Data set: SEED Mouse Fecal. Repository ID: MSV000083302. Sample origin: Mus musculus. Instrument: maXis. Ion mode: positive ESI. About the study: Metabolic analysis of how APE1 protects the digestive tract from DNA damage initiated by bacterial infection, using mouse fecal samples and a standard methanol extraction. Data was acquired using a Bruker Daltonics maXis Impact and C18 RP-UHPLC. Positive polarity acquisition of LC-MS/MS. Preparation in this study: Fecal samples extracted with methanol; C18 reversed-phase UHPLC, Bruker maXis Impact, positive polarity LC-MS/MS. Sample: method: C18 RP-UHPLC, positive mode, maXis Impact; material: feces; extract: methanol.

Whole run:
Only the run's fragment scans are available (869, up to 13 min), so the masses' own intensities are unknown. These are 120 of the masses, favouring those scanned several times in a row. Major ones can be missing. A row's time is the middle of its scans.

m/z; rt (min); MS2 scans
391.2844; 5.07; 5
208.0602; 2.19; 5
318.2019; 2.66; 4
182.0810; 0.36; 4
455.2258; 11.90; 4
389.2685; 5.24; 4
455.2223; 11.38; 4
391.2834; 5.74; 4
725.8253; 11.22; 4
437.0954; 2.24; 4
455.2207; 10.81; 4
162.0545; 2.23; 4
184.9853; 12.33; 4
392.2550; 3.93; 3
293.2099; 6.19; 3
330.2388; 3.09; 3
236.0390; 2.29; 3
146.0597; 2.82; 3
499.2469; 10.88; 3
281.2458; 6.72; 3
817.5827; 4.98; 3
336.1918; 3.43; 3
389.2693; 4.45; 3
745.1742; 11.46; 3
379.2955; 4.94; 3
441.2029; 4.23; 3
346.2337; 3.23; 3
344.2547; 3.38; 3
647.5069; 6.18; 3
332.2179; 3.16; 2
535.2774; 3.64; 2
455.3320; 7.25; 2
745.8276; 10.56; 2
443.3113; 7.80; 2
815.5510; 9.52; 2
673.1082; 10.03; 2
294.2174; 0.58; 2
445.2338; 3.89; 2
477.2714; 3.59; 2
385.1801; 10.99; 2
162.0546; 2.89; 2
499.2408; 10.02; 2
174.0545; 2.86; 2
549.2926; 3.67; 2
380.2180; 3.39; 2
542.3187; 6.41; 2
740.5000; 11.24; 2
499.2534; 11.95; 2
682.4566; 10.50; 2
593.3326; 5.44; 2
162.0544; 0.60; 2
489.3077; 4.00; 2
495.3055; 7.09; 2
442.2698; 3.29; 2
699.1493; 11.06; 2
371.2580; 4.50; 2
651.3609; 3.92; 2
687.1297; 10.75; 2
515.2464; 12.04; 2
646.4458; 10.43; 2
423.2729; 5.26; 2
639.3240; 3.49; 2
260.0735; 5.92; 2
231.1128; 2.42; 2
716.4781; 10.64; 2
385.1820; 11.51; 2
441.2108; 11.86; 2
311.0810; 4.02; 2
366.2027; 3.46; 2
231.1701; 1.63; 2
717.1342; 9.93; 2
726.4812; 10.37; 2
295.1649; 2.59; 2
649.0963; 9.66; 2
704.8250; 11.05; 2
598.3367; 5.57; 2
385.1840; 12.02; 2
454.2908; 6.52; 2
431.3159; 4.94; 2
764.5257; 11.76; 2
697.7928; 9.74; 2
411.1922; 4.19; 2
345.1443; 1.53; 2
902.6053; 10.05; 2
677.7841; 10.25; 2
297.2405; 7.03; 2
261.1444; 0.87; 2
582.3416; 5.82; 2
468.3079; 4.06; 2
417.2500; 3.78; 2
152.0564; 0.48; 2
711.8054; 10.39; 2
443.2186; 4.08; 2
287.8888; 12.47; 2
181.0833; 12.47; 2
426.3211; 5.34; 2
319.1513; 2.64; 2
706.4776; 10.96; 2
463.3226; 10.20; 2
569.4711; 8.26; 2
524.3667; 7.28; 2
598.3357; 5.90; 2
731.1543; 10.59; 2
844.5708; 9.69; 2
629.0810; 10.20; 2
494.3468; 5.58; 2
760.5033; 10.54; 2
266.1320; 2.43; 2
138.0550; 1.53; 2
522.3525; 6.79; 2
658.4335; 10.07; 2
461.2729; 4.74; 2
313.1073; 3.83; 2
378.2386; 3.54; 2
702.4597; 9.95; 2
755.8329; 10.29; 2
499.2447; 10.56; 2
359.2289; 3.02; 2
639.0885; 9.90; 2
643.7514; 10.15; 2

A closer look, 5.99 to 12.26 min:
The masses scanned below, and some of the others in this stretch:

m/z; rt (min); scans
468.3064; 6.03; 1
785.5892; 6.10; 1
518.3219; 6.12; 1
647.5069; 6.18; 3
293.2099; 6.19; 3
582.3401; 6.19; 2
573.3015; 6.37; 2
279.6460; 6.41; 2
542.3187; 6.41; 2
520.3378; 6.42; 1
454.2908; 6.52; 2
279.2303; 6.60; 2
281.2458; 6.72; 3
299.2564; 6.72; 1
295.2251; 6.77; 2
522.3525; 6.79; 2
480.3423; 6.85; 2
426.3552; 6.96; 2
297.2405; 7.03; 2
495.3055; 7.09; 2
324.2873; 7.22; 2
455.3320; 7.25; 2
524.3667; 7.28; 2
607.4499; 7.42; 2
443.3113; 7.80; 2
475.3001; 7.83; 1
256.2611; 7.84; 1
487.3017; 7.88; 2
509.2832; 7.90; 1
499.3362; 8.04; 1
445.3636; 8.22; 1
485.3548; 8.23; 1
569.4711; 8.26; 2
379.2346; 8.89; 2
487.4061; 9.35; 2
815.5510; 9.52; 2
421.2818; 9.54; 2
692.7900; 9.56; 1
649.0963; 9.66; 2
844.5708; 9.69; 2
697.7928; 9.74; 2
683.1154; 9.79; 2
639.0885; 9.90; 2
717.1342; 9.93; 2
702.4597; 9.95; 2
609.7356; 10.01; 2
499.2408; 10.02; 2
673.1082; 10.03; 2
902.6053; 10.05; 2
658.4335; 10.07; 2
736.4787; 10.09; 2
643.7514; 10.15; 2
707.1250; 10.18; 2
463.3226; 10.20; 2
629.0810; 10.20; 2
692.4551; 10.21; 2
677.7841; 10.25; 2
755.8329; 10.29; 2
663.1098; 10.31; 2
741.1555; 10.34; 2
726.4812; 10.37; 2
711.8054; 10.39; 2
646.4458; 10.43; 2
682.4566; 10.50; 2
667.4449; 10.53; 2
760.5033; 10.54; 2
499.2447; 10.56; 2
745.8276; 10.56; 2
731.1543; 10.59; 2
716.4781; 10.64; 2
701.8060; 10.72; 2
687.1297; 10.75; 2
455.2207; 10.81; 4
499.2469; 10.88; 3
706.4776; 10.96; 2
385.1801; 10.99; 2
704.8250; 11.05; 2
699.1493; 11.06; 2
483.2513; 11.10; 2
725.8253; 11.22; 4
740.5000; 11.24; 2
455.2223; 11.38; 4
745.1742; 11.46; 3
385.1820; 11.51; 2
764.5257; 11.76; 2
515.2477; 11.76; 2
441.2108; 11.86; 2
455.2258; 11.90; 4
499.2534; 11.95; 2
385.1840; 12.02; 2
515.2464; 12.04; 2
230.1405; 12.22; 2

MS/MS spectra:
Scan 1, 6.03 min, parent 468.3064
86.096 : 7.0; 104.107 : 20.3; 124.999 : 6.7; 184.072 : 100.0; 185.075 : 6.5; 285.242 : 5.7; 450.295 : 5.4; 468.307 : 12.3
Peaks explained: 450.295 C22H45NO6P+, 285.242 C17H33O3+, 184.072 C5H15NO4P+, 124.999 C2H6O4P+, 104.107 C5H14NO+, 86.096 C5H12N+. LPC 14:0, C22H46NO7P, [M+H]+; lysophosphatidylcholine by its class-specific fragments.

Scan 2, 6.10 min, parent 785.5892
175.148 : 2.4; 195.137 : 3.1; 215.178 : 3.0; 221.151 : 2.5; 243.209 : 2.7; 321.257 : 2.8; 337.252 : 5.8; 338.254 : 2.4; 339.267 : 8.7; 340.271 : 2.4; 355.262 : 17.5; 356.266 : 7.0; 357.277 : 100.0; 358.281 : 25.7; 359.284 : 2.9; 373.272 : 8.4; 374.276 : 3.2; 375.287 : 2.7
Assigned ions: 373.272 C24H37O3+, 357.277 C24H37O2+, 355.262 C24H35O2+, 339.267 C24H35O+, 337.252 C24H33O+. The ion is C48H81O8+. (p = 1.00) Likely class: Steroids and steroid derivatives.

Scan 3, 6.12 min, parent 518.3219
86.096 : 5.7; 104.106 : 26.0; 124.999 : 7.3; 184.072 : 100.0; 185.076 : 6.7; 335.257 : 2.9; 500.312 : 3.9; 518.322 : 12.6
Fragments: 184.072 C5H15NO4P+, 124.999 C2H6O4P+, 104.106 C5H14NO+, 86.096 C5H12N+. Lipid: LPC 18:3 (C26H48NO7P, [M+H]+). Double-bond position and branching are not determined.

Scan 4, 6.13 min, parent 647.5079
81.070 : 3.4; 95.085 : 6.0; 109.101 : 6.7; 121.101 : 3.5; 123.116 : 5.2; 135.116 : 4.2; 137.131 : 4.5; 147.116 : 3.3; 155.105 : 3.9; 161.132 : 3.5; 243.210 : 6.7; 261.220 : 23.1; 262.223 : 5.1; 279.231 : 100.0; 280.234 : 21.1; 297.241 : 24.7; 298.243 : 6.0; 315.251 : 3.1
Fragments: 297.241 C18H33O3+, 279.231 C18H31O2+, 261.220 C18H29O+, 243.210 C18H27+. Best ion formula, uncertain: C36H71O9+. (p = 0.57)

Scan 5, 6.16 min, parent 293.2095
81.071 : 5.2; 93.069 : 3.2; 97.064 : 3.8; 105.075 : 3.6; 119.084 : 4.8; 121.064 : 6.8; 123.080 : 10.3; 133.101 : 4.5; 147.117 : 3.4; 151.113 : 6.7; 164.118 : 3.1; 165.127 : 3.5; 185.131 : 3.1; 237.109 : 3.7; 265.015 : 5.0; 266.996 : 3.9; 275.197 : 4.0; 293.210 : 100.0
Assigned ions: 151.113 C10H15O+, 133.101 C10H13+, 123.080 C8H11O+, 121.064 C8H9O+, 119.084 C9H11+, 81.071 C6H9+. The ion is C18H29O3+. (p = 0.97)

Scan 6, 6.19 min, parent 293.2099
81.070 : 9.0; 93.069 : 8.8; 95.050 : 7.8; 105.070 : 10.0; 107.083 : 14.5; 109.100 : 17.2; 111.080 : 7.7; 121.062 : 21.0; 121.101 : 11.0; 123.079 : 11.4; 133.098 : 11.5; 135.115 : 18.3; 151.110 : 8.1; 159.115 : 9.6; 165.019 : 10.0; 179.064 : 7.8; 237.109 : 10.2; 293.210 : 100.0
Assigned product ions: 135.115 C10H15+, 109.100 C8H13+. The ion is C18H29O3+. (p = 0.94)

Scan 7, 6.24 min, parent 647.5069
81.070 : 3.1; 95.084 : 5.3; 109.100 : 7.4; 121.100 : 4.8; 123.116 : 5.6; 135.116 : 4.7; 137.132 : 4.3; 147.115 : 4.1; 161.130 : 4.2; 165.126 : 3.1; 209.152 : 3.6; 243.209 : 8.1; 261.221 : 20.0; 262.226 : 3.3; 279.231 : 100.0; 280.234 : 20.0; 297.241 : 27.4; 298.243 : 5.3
Best ion formula, uncertain: C36H71O9+. A better scan would help confirm this. (p = 0.73).
Chance of each structure for C36H70O9 [M+H]+:
O=C(O)CCCCCCCC(O)C(O)CCCCCCCCOC(=O)CCCCCCCC(O)C(O)CCCCCCCCO, p=0.10
other, p=0.90

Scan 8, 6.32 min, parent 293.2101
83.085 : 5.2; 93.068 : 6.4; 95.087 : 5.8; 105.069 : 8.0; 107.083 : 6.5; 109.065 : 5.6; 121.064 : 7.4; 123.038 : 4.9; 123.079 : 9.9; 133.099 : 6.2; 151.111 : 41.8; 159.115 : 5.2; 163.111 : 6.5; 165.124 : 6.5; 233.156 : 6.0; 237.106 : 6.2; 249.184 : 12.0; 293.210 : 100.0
Peaks explained: 249.184 C16H25O2+, 151.111 C10H15O+, 123.079 C8H11O+. The ion is C18H29O3+. (p = 0.91).
Chance of each structure for C18H28O3 [M+H]+:
Mueggelone, CCC=CCC1OC1C=CC1CCCCCCCC(=O)O1, p=0.16
other, p=0.84

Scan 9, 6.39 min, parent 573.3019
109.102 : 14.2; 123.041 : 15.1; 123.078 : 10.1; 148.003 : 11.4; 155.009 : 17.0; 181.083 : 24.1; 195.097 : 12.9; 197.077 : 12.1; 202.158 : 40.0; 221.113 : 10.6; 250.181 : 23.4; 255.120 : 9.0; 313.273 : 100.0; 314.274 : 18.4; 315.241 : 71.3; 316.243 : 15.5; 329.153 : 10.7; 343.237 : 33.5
Likely the lipid LPI 16:0 (C25H49O12P, [M+H]+). A better scan would help confirm this. (p = 0.83)

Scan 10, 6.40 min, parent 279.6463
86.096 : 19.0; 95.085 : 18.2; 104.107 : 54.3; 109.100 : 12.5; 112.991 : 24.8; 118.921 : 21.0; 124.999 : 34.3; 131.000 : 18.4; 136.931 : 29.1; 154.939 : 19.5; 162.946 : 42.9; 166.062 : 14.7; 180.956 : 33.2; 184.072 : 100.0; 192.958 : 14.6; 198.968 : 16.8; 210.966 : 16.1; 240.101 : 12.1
No confident match or formula.

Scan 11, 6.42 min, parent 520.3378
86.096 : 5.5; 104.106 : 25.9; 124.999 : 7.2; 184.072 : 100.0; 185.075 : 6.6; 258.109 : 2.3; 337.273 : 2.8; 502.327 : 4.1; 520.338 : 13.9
Fragments: 184.072 C5H15NO4P+, 124.999 C2H6O4P+, 104.106 C5H14NO+, 86.096 C5H12N+. LPC 18:2, C26H50NO7P, [M+H]+; lysophosphatidylcholine by its class-specific fragments. Double-bond position and branching are not determined.

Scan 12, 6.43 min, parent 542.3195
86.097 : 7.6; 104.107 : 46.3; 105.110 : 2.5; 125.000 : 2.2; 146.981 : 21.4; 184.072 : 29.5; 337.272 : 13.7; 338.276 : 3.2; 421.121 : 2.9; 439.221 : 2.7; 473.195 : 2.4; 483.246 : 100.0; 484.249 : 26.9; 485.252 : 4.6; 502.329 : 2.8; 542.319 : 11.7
Comes out with scan 11, and together they fit one molecule, C26H50NO7P, as [M+H]+ there and [M+Na]+ here. So this ion is probably C26H50NNaO7P+.

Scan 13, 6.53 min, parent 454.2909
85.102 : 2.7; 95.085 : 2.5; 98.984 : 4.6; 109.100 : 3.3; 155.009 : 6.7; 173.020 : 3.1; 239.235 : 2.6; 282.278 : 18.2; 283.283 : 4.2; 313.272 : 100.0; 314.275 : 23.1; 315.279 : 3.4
Fragments: 313.272 C19H37O3+, 282.278 C18H36NO+, 155.009 C3H8O5P+. Lipid: LPE 16:0 (C21H44NO7P, [M+H]+).

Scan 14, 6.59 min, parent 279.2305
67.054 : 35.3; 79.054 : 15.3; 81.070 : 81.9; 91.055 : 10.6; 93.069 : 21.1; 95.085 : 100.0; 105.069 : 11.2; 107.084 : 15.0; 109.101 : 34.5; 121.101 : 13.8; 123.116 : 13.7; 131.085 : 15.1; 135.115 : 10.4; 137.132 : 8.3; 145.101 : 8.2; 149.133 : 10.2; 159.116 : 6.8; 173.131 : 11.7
Assigned ions: 109.101 C8H13+, 95.085 C7H11+, 93.069 C7H9+, 81.070 C6H9+, 79.054 C6H7+, 67.054 C5H7+. The ion is C18H31O2+. (p = 1.00) Likely class: Fatty Acyls.

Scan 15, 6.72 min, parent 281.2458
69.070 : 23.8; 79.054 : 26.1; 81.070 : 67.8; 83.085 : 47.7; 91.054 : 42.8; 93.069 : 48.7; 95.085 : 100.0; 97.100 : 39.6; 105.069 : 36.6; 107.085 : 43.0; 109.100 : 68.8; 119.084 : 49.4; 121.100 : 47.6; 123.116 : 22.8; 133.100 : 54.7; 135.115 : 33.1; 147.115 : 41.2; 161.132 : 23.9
Assigned ions: 109.100 C8H13+, 95.085 C7H11+. The ion is C18H33O2+. (p = 1.00) Likely class: Fatty Acyls.

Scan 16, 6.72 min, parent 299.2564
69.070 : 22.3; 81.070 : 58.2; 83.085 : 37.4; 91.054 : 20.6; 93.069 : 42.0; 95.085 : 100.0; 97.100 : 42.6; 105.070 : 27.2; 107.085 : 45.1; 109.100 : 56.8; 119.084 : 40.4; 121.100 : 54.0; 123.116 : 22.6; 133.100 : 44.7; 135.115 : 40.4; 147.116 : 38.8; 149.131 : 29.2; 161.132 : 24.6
Fragments: 133.100 C10H13+, 121.100 C9H13+, 109.100 C8H13+, 107.085 C8H11+, 95.085 C7H11+, 81.070 C6H9+. Tentatively the lipid FA 18:1;O (C18H34O3, [M+H]+). (p = 0.51)

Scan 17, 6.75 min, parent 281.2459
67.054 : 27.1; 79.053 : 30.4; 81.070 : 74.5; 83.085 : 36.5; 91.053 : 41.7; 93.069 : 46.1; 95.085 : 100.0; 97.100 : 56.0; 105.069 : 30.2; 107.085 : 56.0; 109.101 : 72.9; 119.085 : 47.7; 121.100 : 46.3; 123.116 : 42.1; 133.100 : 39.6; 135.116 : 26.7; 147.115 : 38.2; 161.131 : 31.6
Comes out with scan 16, and together they fit one molecule, C18H34O3, as [M+H]+ there and [M+H-H2O]+ here. The ion is then C18H33O2+.

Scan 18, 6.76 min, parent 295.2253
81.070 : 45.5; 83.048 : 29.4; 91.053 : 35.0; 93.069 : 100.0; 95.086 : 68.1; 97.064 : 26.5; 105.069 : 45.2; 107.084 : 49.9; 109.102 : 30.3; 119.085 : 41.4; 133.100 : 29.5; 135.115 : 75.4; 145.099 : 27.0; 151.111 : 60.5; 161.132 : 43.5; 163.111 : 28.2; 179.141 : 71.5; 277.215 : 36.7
Assigned ions: 179.141 C12H19O+, 151.111 C10H15O+, 135.115 C10H15+, 107.084 C8H11+, 95.086 C7H11+, 93.069 C7H9+. The ion is C18H31O3+. (p = 1.00)

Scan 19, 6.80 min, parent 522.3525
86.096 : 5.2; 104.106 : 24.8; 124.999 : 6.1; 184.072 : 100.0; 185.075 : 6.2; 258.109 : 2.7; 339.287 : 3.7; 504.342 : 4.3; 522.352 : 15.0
Fragment formulas: 184.072 C5H15NO4P+, 104.106 C5H14NO+. Level 3: LPC 18:1 | C26H52NO7P | [M+H]+.

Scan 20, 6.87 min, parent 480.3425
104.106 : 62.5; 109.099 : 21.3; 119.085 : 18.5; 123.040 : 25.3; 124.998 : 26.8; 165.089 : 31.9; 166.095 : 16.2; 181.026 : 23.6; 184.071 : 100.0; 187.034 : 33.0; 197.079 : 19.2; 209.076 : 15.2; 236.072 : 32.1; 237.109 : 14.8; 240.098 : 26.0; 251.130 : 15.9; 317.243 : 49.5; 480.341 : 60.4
Assigned ions: 317.243 C21H33O2+, 187.034 C4H12O6P+, 184.071 C5H15NO4P+, 165.089 C10H13O2+, 124.998 C2H6O4P+, 104.106 C5H14NO+. Ion C24H51NO6P+, likely [M+H]+ of C24H50NO6P; structure open. (p = 0.91)

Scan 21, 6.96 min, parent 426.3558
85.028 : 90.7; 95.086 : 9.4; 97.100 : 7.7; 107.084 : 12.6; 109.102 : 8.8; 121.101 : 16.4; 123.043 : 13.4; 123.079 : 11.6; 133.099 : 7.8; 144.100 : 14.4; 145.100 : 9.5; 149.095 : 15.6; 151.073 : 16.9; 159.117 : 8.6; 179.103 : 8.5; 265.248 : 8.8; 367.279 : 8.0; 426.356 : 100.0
Assigned product ions: 149.095 C10H13O+, 144.100 C7H14NO2+, 121.101 C9H13+, 85.028 C4H5O2+. CAR 18:1, C25H47NO4, [M+H]+; acylcarnitine by its class-specific fragments.

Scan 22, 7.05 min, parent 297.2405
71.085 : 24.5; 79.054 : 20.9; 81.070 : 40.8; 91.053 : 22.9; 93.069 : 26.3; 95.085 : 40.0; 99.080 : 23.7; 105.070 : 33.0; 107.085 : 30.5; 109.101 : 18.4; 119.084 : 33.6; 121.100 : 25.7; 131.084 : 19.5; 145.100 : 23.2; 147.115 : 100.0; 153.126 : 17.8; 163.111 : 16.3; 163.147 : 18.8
The ion is C18H33O3+. (p = 1.00)

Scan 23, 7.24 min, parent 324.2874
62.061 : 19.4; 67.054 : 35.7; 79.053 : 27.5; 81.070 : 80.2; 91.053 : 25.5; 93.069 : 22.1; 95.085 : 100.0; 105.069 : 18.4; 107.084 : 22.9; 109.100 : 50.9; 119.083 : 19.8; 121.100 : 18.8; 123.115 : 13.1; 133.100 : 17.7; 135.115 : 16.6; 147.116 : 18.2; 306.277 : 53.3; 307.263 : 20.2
Assigned product ions: 306.277 C20H36NO+, 95.085 C7H11+, 81.070 C6H9+. The ion is C20H38NO2+. (p = 1.00)

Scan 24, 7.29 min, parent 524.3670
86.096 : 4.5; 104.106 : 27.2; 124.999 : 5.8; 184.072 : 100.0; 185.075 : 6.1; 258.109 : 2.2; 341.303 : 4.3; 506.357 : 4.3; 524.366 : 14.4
Assigned product ions: 184.072 C5H15NO4P+, 124.999 C2H6O4P+, 104.106 C5H14NO+. LPC 18:0, C26H54NO7P, [M+H]+; lysophosphatidylcholine by its class-specific fragments. Branching and the place of the chain on the backbone are not determined.

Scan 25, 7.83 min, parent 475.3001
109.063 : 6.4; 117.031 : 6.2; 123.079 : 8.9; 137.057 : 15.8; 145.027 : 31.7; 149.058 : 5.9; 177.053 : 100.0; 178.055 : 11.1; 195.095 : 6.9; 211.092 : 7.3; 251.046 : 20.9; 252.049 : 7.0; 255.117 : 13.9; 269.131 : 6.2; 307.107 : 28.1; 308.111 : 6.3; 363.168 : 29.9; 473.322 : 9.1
Best ion formula, uncertain: C28H44O4P+. This spectrum alone may not be enough to confirm it.

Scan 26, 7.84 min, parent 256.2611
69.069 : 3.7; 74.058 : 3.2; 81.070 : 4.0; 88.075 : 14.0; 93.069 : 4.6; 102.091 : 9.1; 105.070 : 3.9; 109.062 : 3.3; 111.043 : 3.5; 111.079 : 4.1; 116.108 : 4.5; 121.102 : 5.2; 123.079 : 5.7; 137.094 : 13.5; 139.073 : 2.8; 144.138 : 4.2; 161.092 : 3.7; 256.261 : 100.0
Fragment formulas: 121.102 C9H13+, 102.091 C5H12NO+, 93.069 C7H9+, 88.075 C4H10NO+. Ion C16H34NO+, likely [M+H]+ of C16H33NO; structure open. (p = 0.90). Likely class: Fatty Acyls.
Chance of each structure for C16H33NO [M+H]+:
Palmitamide, CCCCCCCCCCCCCCCC(N)=O, p=0.48
other, p=0.52

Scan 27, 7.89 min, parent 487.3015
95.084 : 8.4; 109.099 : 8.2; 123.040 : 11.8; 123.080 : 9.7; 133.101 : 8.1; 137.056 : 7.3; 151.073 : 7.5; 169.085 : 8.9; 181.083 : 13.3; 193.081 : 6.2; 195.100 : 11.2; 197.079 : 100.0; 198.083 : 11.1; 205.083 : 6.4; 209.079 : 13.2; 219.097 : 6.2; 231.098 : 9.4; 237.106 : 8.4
Peaks explained: 209.079 C11H13O4+, 197.079 C10H13O4+. Best ion formula, uncertain: C29H43O6+. (p = 0.75)

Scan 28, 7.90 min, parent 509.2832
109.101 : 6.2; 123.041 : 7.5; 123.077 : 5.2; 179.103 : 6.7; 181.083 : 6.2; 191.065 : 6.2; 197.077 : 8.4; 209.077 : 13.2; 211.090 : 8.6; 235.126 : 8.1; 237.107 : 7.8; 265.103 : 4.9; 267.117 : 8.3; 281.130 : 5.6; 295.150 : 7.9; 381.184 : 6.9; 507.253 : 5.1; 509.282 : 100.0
Best ion formula, uncertain: C29H42NaO6+. Another ion of the same compound would help confirm this. (p = 0.79)

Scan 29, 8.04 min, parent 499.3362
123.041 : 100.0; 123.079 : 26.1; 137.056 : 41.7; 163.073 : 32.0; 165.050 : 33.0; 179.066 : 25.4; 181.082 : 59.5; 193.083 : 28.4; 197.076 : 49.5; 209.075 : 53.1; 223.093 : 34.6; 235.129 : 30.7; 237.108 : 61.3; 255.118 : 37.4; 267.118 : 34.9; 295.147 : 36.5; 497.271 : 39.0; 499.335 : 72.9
Unknown.

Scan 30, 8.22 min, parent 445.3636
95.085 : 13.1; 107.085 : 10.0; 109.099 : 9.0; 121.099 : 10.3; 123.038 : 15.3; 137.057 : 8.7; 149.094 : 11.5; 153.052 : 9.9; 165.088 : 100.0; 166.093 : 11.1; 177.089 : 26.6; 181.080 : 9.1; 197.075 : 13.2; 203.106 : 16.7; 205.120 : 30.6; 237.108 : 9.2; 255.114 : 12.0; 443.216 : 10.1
The ion is C29H49O3+. A better scan would help confirm this. Much of the strong signal is not assigned to this ion.

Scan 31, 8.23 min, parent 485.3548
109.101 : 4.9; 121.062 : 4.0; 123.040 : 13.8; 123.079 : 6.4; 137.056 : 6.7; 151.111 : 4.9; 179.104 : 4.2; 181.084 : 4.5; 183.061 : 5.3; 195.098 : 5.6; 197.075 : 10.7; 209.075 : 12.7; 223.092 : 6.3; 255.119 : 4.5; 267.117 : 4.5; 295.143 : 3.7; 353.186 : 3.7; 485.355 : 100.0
Ion C29H50NaO4+, likely [M+Na]+ of C29H50O4; structure open. Another ion of the same compound would help confirm this. (p = 0.78)

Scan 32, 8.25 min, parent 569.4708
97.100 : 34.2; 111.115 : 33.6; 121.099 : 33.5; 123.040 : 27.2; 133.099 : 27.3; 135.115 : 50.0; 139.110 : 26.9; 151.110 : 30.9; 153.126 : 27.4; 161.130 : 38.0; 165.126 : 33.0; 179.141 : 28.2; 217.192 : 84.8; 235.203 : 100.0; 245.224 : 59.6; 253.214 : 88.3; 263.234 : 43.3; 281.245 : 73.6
Best ion formula, uncertain: C34H65O6+. Another ion of the same compound would help confirm this. (p = 0.57)

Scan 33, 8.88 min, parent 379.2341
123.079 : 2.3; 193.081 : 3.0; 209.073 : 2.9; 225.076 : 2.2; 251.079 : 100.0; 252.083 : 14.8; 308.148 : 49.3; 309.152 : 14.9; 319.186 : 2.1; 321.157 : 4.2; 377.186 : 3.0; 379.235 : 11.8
Fragments: 321.157 C20H21N2O2+, 251.079 C15H11N2O2+. Tentatively 1,4-bis(pentylamino)anthracene-9,10-dione, CCCCCNc1ccc(NCCCCC)c2c1C(=O)c1ccccc1C2=O (C24H30N2O2, [M+H]+). (p = 0.50). Likely class: Anthracenes.
Chance of each structure for C24H30N2O2 [M+H]+:
1,4-bis(pentylamino)anthracene-9,10-dione, CCCCCNc1ccc(NCCCCC)c2c1C(=O)c1ccccc1C2=O, p=0.50
1,4-bis(3-methylbutylamino)anthracene-9,10-dione, CC(C)CCNc1ccc(NCCC(C)C)c2c1C(=O)c1ccccc1C2=O, p=0.10
other, p=0.40

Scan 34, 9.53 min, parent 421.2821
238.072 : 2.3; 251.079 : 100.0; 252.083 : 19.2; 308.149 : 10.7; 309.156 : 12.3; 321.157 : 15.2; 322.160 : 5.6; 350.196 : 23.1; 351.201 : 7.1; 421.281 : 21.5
Fragments: 321.157 C20H21N2O2+, 251.079 C15H11N2O2+. Ion C27H37N2O2+, likely [M+H]+ of C27H36N2O2; structure open. (p = 1.00). Likely class: Anthracenes.
Chance of each structure for C27H36N2O2 [M+H]+:
1-(2-ethylhexylamino)-4-(pentylamino)anthracene-9,10-dione, CCCCCNc1ccc(NCC(CC)CCCC)c2c1C(=O)c1ccccc1C2=O, p=0.10
CCCCCCCCNc1ccc(NCCCCC)c2c1C(=O)c1ccccc1C2=O (in silico), p=0.09
CCCCC(CC)CNc1ccc(NCCC(C)C)c2c1C(=O)c1ccccc1C2=O, p=0.09
other, p=0.72

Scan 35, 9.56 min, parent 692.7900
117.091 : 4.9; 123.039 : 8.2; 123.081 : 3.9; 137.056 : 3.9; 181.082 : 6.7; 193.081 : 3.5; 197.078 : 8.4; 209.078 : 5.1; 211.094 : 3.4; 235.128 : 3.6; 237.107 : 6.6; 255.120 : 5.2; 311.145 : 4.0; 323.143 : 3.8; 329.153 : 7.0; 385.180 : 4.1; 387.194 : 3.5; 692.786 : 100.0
Unassigned.

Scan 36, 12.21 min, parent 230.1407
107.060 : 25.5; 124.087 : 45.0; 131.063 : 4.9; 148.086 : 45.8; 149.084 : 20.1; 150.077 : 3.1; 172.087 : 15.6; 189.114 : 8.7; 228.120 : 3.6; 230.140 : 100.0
Fragments: 148.086 C8H10N3+, 124.087 C6H10N3+, 107.060 C6H7N2+. The ion is C12H16N5+. (p = 1.00) Likely class: Diazines.

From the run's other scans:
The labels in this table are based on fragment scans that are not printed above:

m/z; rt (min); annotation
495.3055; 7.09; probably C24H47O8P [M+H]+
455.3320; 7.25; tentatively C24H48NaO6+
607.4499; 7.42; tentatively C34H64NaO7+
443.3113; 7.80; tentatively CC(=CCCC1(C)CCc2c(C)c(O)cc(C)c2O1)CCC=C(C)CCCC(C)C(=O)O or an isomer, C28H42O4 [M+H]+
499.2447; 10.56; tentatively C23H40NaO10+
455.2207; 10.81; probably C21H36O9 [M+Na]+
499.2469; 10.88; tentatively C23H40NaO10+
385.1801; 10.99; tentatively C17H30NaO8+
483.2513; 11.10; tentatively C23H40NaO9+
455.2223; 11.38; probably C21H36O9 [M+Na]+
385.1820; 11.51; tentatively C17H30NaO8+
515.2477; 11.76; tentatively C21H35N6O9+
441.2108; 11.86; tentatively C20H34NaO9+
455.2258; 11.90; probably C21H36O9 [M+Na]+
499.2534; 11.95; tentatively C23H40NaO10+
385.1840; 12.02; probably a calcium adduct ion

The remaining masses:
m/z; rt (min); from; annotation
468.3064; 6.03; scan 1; LPC 14:0, C22H46NO7P [M+H]+
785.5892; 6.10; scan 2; C48H81O8+
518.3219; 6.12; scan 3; LPC 18:3, C26H48NO7P [M+H]+
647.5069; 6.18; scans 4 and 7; tentatively C36H71O9+
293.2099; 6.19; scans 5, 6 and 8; C18H29O3+
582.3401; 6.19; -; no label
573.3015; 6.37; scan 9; likely LPI 16:0, C25H49O12P [M+H]+
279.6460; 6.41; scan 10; no label
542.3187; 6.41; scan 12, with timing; probably [M+Na]+ of the molecule that gives 520.3378 (LPC 18:2)
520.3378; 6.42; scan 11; LPC 18:2, C26H50NO7P [M+H]+
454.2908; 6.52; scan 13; LPE 16:0, C21H44NO7P [M+H]+
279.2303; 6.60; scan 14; C18H31O2+
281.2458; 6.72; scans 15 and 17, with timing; probably [M+H-H2O]+ of the molecule that gives 299.2564 (tentatively FA 18:1;O)
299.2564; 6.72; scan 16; tentatively FA 18:1;O, C18H34O3 [M+H]+
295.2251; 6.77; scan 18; C18H31O3+
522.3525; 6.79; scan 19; LPC 18:1, C26H52NO7P [M+H]+
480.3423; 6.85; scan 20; probably C24H50NO6P [M+H]+
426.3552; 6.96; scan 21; CAR 18:1, C25H47NO4 [M+H]+
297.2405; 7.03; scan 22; C18H33O3+
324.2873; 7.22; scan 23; C20H38NO2+
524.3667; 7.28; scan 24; LPC 18:0, C26H54NO7P [M+H]+
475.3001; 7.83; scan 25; tentatively C28H44O4P+
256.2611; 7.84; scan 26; probably C16H33NO [M+H]+
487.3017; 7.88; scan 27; tentatively C29H43O6+
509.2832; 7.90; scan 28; tentatively C29H42NaO6+
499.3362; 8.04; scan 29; no label
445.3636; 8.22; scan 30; probably C29H49O3+ (the spectrum may be mixed)
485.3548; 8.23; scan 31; probably C29H50O4 [M+Na]+
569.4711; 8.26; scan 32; tentatively C34H65O6+
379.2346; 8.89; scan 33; tentatively 1,4-bis(pentylamino)anthracene-9,10-dione, C24H30N2O2 [M+H]+, usually a lab contaminant
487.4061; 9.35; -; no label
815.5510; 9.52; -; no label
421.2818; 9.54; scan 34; probably C27H36N2O2 [M+H]+
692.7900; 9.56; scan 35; no label
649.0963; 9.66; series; probably an ethoxylated polymer, one of a series with steps of C2H4O
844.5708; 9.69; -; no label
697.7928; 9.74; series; probably an ethoxylated polymer, one of a series with steps of C2H4O
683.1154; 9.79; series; probably an ethoxylated polymer, one of a series with steps of C2H4O
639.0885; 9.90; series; probably an ethoxylated polymer, one of a series with steps of C2H4O
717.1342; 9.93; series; probably an ethoxylated polymer, one of a series with steps of C2H4O
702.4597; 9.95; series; probably an ethoxylated polymer, one of a series with steps of C2H4O
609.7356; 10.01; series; probably an ethoxylated polymer, one of a series with steps of C2H4O
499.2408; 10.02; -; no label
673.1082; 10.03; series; probably an ethoxylated polymer, one of a series with steps of C2H4O
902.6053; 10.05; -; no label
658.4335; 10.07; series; probably an ethoxylated polymer, one of a series with steps of C2H4O
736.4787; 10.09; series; probably an ethoxylated polymer, one of a series with steps of C2H4O
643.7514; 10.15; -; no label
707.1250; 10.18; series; probably an ethoxylated polymer, one of a series with steps of C2H4O
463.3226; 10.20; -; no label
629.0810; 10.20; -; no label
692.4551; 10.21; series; probably an ethoxylated polymer, one of a series with steps of C2H4O
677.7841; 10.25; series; probably an ethoxylated polymer, one of a series with steps of C2H4O
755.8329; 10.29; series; probably an ethoxylated polymer, one of a series with steps of C2H4O
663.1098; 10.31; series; probably an ethoxylated polymer, one of a series with steps of C2H4O
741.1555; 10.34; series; probably an ethoxylated polymer, one of a series with steps of C2H4O
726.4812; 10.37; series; probably an ethoxylated polymer, one of a series with steps of C2H4O
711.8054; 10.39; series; probably an ethoxylated polymer, one of a series with steps of C2H4O
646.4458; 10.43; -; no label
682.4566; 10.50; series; probably an ethoxylated polymer, one of a series with steps of C2H4O
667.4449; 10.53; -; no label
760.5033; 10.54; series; probably an ethoxylated polymer, one of a series with steps of C2H4O
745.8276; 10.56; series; probably an ethoxylated polymer, one of a series with steps of C2H4O
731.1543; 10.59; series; probably an ethoxylated polymer, one of a series with steps of C2H4O
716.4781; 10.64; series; probably an ethoxylated polymer, one of a series with steps of C2H4O
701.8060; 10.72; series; probably an ethoxylated polymer, one of a series with steps of C2H4O
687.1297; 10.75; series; probably an ethoxylated polymer, one of a series with steps of C2H4O
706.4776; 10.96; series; probably an ethoxylated polymer, one of a series with steps of C2H4O
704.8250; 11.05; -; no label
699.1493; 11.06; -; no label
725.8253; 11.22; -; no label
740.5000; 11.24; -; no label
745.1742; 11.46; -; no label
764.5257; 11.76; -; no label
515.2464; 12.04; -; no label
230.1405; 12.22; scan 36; C12H16N5+

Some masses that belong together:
- At 6.42 min, 2 masses probably come from one molecule, LPC 18:2 (C26H50NO7P): 520.3378 [M+H]+ and 542.3187 [M+Na]+.
- At 6.72 min, 2 masses probably come from one molecule, tentatively FA 18:1;O (C18H34O3): 299.2564 [M+H]+ and 281.2458 [M+H-H2O]+.